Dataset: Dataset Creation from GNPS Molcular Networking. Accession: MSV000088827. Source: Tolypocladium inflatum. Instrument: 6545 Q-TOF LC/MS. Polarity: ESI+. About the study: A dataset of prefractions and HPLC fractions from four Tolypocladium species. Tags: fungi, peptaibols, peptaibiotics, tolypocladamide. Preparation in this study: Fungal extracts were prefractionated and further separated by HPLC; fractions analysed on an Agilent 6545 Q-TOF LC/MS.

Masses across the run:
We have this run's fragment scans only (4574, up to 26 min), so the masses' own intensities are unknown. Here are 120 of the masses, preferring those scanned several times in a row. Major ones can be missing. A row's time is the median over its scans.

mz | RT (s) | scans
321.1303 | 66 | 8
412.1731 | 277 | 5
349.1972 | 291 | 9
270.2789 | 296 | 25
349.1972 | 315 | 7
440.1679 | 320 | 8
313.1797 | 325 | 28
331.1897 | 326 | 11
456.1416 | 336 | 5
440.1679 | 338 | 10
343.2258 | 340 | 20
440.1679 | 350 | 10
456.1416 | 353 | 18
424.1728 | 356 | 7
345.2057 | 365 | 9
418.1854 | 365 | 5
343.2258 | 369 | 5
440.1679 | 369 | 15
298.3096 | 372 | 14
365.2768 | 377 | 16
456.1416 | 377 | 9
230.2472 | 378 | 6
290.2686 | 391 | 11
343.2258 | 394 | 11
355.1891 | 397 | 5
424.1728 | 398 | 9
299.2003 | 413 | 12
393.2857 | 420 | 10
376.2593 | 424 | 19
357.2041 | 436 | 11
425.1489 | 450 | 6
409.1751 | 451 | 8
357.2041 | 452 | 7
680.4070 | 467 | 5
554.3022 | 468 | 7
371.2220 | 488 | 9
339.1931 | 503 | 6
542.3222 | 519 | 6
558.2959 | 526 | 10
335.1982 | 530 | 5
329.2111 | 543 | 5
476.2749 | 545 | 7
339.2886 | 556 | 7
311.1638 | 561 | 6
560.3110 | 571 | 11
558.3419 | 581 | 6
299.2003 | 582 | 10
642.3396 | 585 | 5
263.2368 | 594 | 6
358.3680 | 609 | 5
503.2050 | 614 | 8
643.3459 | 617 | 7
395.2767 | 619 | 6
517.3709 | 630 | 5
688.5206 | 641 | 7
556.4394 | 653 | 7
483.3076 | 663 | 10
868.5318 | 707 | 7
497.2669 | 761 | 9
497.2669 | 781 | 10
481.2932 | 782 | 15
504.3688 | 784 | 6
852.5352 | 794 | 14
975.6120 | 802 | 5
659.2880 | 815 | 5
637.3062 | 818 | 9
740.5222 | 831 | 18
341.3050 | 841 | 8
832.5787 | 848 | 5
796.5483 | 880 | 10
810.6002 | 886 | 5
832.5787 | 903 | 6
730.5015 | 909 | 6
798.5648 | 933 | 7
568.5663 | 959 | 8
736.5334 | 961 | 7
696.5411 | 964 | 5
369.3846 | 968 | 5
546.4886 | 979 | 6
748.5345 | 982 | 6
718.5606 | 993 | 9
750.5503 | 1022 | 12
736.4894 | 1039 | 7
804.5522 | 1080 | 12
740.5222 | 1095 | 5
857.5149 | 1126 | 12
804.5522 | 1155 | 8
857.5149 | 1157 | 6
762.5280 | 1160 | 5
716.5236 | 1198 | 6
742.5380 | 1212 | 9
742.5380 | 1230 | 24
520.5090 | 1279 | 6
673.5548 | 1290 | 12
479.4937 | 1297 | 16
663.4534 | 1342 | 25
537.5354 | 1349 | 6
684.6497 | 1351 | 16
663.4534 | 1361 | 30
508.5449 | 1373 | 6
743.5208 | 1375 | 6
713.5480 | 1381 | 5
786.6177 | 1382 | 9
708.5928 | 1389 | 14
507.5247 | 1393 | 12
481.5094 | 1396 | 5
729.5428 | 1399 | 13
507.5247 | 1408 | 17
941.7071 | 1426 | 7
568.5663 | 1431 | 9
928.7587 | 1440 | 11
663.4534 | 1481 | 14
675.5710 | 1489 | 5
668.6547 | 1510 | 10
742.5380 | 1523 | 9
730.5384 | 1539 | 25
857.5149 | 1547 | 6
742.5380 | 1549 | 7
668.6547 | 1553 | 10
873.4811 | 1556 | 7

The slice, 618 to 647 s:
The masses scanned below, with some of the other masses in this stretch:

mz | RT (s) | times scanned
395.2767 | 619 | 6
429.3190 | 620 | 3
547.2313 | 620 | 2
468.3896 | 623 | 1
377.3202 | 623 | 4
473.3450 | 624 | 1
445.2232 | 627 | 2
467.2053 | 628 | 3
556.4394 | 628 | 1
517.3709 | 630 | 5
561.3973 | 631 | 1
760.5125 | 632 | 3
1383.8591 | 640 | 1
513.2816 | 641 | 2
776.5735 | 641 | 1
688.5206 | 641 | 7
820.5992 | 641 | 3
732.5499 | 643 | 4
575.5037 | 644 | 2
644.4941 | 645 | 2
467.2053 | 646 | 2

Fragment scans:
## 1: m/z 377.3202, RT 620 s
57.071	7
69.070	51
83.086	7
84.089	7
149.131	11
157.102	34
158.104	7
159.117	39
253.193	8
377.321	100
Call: Composition C28H41+; not identified further. (p = 0.99).
Peak formulas, by exact mass: 377.321 = precursor; 159.117 = C12H15+; 157.102 = C12H13+; 83.086 = C6H11+; 69.070 = C5H9+; 57.071 = C4H9+
Chance of each structure for C28H44O2 [M+H-2H2O]+: CC1=C(C=CC2=CCCC3(C)C2CCC3C(C)C=CC(C)C(C)C)CC(O)CC1O: 6%; CC(C)C(C)C=CC(C)C1CCC2C3=C(CCC21C)C1(C)CCC(O)CC1(O)C=C3 (in silico): 5%; something else: 89%

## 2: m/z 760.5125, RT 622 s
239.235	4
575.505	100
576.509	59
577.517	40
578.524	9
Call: Level 3: PS 34:2 | C40H74NO10P | [M+H]+.
Peak formulas, by exact mass: 575.505 = C37H67O4+

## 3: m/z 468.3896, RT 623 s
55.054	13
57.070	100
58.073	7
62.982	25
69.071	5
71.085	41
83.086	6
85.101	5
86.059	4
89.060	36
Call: Tentatively Hexaethylene glycol monododecyl ether, CCCCCCCCCCCCOCCOCCOCCOCCOCCOCCO or a related isomer (C24H50O7, [M+NH4]+). (p = 0.54). Likely class: Organooxygen compounds.
Peak formulas, by exact mass: 85.101 = C6H13+; 83.086 = C6H11+; 71.085 = C5H11+; 69.071 = C5H9+; 57.070 = C4H9+; 55.054 = C4H7+

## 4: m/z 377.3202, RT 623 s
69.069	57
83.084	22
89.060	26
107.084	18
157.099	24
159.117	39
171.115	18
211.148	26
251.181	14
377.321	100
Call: Composition C28H41+; not identified further. A better scan would help confirm this.

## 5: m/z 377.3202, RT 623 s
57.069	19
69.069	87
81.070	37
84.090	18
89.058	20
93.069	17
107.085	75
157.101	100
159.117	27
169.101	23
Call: Tentative composition C28H41+. A better scan would help confirm this. (p = 0.81).
Peak formulas, by exact mass: 169.101 = C13H13+; 159.117 = C12H15+; 157.101 = C12H13+; 107.085 = C8H11+; 81.070 = C6H9+; 57.069 = C4H9+

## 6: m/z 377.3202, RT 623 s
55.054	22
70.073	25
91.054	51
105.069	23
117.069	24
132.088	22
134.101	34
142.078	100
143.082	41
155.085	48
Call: Composition C28H41+; not identified further. A better scan would help confirm this.

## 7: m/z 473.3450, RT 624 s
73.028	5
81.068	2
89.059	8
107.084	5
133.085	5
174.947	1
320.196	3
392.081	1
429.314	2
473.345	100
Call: Comes out with scan 3, and the two masses fit one molecule, C24H50O7, as [M+NH4]+ there and [M+Na]+ here. Tentatively Hexaethylene glycol monododecyl ether, CCCCCCCCCCCCOCCOCCOCCOCCOCCOCCO or a related isomer (C24H50O7, [M+Na]+).

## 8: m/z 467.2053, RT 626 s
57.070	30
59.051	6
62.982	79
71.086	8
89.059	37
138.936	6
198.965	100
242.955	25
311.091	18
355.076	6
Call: Low-mass fragments fit 89.059 C4H9O2+, 57.070 C4H9+. Commonly read as 89.059 (polyethylene glycol unit), though other structures fit.

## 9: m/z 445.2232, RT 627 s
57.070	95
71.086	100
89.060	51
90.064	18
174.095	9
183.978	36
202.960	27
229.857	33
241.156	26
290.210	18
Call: Composition C20H38NaO7S+; not identified further. (p = 0.96). Likely class: Fatty Acyls. Another ion of the same compound would help confirm this.
Peak formulas, by exact mass: 89.060 = C4H9O2+; 71.086 = C5H11+; 57.070 = C4H9+

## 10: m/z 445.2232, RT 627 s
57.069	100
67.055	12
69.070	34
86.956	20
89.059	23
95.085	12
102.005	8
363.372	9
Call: Composition C20H38NaO7S+; not identified further. (p = 0.97). Likely class: Fatty Acyls. Another ion of the same compound would help confirm this.
Peak formulas, by exact mass: 95.085 = C7H11+; 89.059 = C4H9O2+; 69.070 = C5H9+; 57.069 = C4H9+

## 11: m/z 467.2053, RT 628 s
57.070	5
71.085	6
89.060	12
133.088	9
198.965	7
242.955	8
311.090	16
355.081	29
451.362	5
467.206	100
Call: Low-mass fragments fit 89.060 C4H9O2+, 71.085 C5H11+, 57.070 C4H9+. Commonly read as 89.060 (polyethylene glycol unit), though other structures fit.

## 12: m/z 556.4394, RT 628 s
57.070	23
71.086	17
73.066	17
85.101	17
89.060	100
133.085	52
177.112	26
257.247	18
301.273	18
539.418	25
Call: Low-mass fragments fit 89.060 C4H9O2+, 85.101 C6H13+. Commonly read as 89.060 (polyethylene glycol unit), though other structures fit.

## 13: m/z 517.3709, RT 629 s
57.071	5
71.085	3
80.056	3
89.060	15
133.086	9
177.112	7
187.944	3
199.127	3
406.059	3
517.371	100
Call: Likely formula C26H54O8 ([M+Na]+, ion C26H54NaO8+). (p = 0.87). Likely class: Organooxygen compounds. Another ion of the same compound would help confirm this.
Peak formulas, by exact mass: 517.371 = precursor; 177.112 = C8H17O4+; 133.086 = C6H13O3+; 89.060 = C4H9O2+; 71.085 = C5H11+; 57.071 = C4H9+

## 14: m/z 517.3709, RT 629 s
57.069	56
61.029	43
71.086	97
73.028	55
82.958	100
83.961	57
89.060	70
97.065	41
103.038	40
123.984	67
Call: Tentative composition C26H54NaO8+. A better scan would help confirm this. Much of the strong signal is not assigned to this ion.

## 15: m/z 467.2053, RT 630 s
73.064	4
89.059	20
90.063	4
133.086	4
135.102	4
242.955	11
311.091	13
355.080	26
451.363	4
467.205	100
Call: Low-mass fragments fit 135.102 C6H15O3+, 133.086 C6H13O3+, 89.059 C4H9O2+. Commonly read as 89.059 (polyethylene glycol unit), though other structures fit.

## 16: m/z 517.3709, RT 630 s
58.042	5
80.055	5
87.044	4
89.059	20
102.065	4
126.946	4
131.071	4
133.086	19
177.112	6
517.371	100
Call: Likely formula C26H54O8 ([M+Na]+, ion C26H54NaO8+). (p = 0.90). Likely class: Organooxygen compounds. Another ion of the same compound would help confirm this.
Peak formulas, by exact mass: 517.371 = precursor; 177.112 = C8H17O4+; 133.086 = C6H13O3+; 131.071 = C6H11O3+; 89.059 = C4H9O2+; 87.044 = C4H7O2+

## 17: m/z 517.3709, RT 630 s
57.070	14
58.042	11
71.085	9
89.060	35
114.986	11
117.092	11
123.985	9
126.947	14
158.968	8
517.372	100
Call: Composition C26H54NaO8+; not identified further. Another ion of the same compound would help confirm this.

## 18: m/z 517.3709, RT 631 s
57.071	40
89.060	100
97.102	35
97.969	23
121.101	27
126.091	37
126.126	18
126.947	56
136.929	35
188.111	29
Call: Composition C26H54NaO8+; not identified further. Another ion of the same compound would help confirm this. Much of the strong signal is not assigned to this ion.

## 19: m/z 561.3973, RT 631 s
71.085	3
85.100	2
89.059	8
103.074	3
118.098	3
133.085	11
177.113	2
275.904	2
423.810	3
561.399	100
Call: Likely formula C28H58O9 ([M+Na]+, ion C28H58NaO9+). (p = 0.91). Likely class: Organooxygen compounds.
Peak formulas, by exact mass: 561.399 = precursor; 177.113 = C8H17O4+; 133.085 = C6H13O3+; 103.074 = C5H11O2+; 89.059 = C4H9O2+; 71.085 = C5H11+
Chance of each structure for C28H58O9 [M+Na]+: Octaethylene glycol monododecyl ether, CCCCCCCCCCCCOCCOCCOCCOCCOCCOCCOCCOCCO: 49%; something else: 51%

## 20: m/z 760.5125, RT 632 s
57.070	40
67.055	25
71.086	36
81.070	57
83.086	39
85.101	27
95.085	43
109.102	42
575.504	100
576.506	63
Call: [M+H]+ of PS 34:2, C40H74NO10P (rule-based lipid annotation).
Peak formulas, by exact mass: 575.504 = C37H67O4+; 109.102 = C8H13+; 95.085 = C7H11+; 85.101 = C6H13+; 83.086 = C6H11+; 81.070 = C6H9+; 71.086 = C5H11+; 67.055 = C5H7+; 57.070 = C4H9+

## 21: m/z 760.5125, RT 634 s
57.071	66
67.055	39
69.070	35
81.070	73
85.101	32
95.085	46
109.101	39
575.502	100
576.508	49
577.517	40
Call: Level 3: PS 34:2 | C40H74NO10P | [M+H]+.
Peak formulas, by exact mass: 575.502 = C37H67O4+; 109.101 = C8H13+; 95.085 = C7H11+; 85.101 = C6H13+; 81.070 = C6H9+; 69.070 = C5H9+; 67.055 = C5H7+; 57.071 = C4H9+

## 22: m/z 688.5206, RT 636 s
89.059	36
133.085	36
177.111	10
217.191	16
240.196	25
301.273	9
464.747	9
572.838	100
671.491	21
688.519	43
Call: Tentative composition C34H74NO12+.

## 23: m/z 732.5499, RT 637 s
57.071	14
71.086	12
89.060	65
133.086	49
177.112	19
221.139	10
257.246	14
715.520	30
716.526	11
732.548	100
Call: Tentatively CCCCCCCCCCCCOCCOCCOCCOCCOCCOCCOCCOCCOCCOCCOCCOCCO or a related isomer (C36H74O13, [M+NH4]+). (p = 0.52). Likely class: Organooxygen compounds.
Peak formulas, by exact mass: 732.548 = precursor; 715.520 = C36H75O13+ (NH3 lost); 221.139 = C10H21O5+; 177.112 = C8H17O4+; 133.086 = C6H13O3+; 89.060 = C4H9O2+; 71.086 = C5H11+; 57.071 = C4H9+
Chance of each structure for C36H74O13 [M+NH4]+: CCCCCCCCCCCCOCCOCCOCCOCCOCCOCCOCCOCCOCCOCCOCCOCCO: 42%; something else: 58%

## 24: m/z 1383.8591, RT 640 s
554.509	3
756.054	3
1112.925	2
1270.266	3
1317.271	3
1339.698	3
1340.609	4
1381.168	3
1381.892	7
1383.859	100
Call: Tentative composition C66H116N14NaO16+. Another ion of the same compound would help confirm this.

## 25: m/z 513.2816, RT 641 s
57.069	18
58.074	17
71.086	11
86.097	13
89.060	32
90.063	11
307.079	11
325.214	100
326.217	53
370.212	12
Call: Low-mass fragments fit 89.060 C4H9O2+, 86.097 C5H12N+. Commonly read as 89.060 (polyethylene glycol unit), though other structures fit.

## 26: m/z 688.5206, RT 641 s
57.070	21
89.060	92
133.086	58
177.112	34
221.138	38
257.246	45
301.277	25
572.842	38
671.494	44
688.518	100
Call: Composition C34H74NO12+; not identified further. (p = 0.95). Likely class: Organooxygen compounds.
Peak formulas, by exact mass: 688.518 = precursor; 671.494 = C34H71O12+ (NH3 lost); 301.277 = C21H35N+•; 221.138 = C10H21O5+; 177.112 = C8H17O4+; 133.086 = C6H13O3+; 89.060 = C4H9O2+; 57.070 = C4H9+

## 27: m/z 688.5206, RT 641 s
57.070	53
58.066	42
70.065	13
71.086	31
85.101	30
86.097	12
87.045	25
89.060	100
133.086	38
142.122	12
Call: Tentative composition C34H74NO12+. (p = 0.89). Likely class: Organooxygen compounds.
Peak formulas, by exact mass: 133.086 = C6H13O3+; 89.060 = C4H9O2+; 87.045 = C4H7O2+; 85.101 = C6H13+; 71.086 = C5H11+; 57.070 = C4H9+

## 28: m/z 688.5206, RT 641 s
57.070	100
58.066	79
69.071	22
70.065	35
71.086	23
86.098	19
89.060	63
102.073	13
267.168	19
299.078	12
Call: Tentative composition C34H74NO12+. (p = 0.58).
Peak formulas, by exact mass: 89.060 = C4H9O2+; 71.086 = C5H11+; 69.071 = C5H9+; 57.070 = C4H9+

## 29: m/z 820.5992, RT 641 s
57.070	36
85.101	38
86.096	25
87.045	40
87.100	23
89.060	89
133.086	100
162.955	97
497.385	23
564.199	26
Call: Tentative composition C40H86NO15+. (p = 0.65).
Peak formulas, by exact mass: 133.086 = C6H13O3+; 89.060 = C4H9O2+; 87.045 = C4H7O2+; 85.101 = C6H13+; 57.070 = C4H9+

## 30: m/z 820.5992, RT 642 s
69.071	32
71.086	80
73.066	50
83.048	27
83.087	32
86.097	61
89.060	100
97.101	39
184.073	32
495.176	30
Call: Low-mass fragments fit 97.101 C7H13+, 89.060 C4H9O2+. Commonly read as 89.060 (polyethylene glycol unit), though other structures fit.

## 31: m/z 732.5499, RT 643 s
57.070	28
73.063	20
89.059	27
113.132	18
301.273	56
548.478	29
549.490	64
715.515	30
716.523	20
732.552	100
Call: Low-mass fragments fit 57.070 C4H9+.

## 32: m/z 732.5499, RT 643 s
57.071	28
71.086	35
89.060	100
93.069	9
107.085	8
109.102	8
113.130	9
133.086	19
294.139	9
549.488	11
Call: Likely formula C36H74O13 ([M+NH4]+, ion C36H78NO13+). A better scan would help confirm this. (p = 0.75).
Peak formulas, by exact mass: 549.488 = C35H65O4+; 133.086 = C6H13O3+; 107.085 = C8H11+; 89.060 = C4H9O2+; 71.086 = C5H11+; 57.071 = C4H9+
Chance of each structure for C36H74O13 [M+NH4]+: CCCCCCCCCCCCOCCOCCOCCOCCOCCOCCOCCOCCOCCOCCOCCOCCO: 32%; CCCCCCCOCCOCCOCCOCCOCCOCCOCCOCCOCCOCCOCCOCCOCCCCC: 4%; CCCCCCCCOCCOCCOCCOCCOCCOCCOCCOCCOCCOCCOCCOCCOCCCC: 3%; CCCCCCOCCOCCOCCOCCOCCOCCOCCOCCOCCOCCOCCOCCOCCCCCC: 3%; something else: 58%

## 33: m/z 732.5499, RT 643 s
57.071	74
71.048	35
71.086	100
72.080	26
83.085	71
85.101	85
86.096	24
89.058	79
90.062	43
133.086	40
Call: Tentative composition C36H78NO13+. A better scan would help confirm this. (p = 0.77).
Peak formulas, by exact mass: 133.086 = C6H13O3+; 85.101 = C6H13+; 83.085 = C6H11+; 71.086 = C5H11+; 57.071 = C4H9+

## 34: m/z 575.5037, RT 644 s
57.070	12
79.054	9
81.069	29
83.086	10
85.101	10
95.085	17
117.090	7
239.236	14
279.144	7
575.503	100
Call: Composition C37H67O4+; not identified further. (p = 0.98). Likely class: Glycerolipids.
Peak formulas, by exact mass: 575.503 = precursor; 95.085 = C7H11+; 85.101 = C6H13+; 83.086 = C6H11+; 81.069 = C6H9+; 79.054 = C6H7+; 57.070 = C4H9+

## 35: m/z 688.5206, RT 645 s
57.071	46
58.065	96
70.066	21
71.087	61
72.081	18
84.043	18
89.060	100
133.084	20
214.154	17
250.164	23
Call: Tentative composition C34H74NO12+. (p = 0.58).
Peak formulas, by exact mass: 250.164 = C11H24NO5+; 89.060 = C4H9O2+

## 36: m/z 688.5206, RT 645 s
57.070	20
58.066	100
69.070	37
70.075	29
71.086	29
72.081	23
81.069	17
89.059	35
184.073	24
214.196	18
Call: Tentative composition C34H74NO12+. A better scan would help confirm this. (p = 0.74).
Peak formulas, by exact mass: 89.059 = C4H9O2+; 81.069 = C6H9+; 71.086 = C5H11+; 69.070 = C5H9+; 57.070 = C4H9+

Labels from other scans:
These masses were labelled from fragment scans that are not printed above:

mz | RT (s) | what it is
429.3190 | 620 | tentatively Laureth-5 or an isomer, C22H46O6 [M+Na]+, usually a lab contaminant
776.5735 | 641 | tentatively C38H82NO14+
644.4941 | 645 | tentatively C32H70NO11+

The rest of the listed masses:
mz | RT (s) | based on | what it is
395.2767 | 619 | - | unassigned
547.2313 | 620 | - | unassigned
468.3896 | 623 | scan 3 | tentatively Hexaethylene glycol monododecyl ether or an isomer, C24H50O7 [M+NH4]+, usually a lab contaminant
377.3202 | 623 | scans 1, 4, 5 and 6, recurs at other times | C28H41+ (perhaps background, or a peak's tail)
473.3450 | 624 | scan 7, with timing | probably [M+Na]+ of the molecule that gives 468.3896 (tentatively Hexaethylene glycol monododecyl ether or an isomer), usually a lab contaminant
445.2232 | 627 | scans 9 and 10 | probably C20H38NaO7S+
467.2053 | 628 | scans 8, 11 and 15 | unassigned
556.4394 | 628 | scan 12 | unassigned
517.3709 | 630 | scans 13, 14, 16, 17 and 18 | probably C26H54O8 [M+Na]+
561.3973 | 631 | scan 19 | probably C28H58O9 [M+Na]+
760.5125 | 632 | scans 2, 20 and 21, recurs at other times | PS 34:2, C40H74NO10P [M+H]+ (perhaps background, or a peak's tail)
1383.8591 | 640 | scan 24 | tentatively C66H116N14NaO16+
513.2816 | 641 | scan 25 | unassigned
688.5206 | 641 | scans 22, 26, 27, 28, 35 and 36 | tentatively C34H74NO12+
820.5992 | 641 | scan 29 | tentatively C40H86NO15+
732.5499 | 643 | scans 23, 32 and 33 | tentatively CCCCCCCCCCCCOCCOCCOCCOCCOCCOCCOCCOCCOCCOCCOCCOCCO or an isomer, C36H74O13 [M+NH4]+, usually a lab contaminant
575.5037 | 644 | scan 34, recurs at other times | C37H67O4+ (perhaps background, or a peak's tail)
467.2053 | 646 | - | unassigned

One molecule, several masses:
- At 623 s, 2 masses probably come from one molecule, tentatively Hexaethylene glycol monododecyl ether or an isomer (C24H50O7), usually a lab contaminant: 468.3896 [M+NH4]+ and 473.3450 [M+Na]+.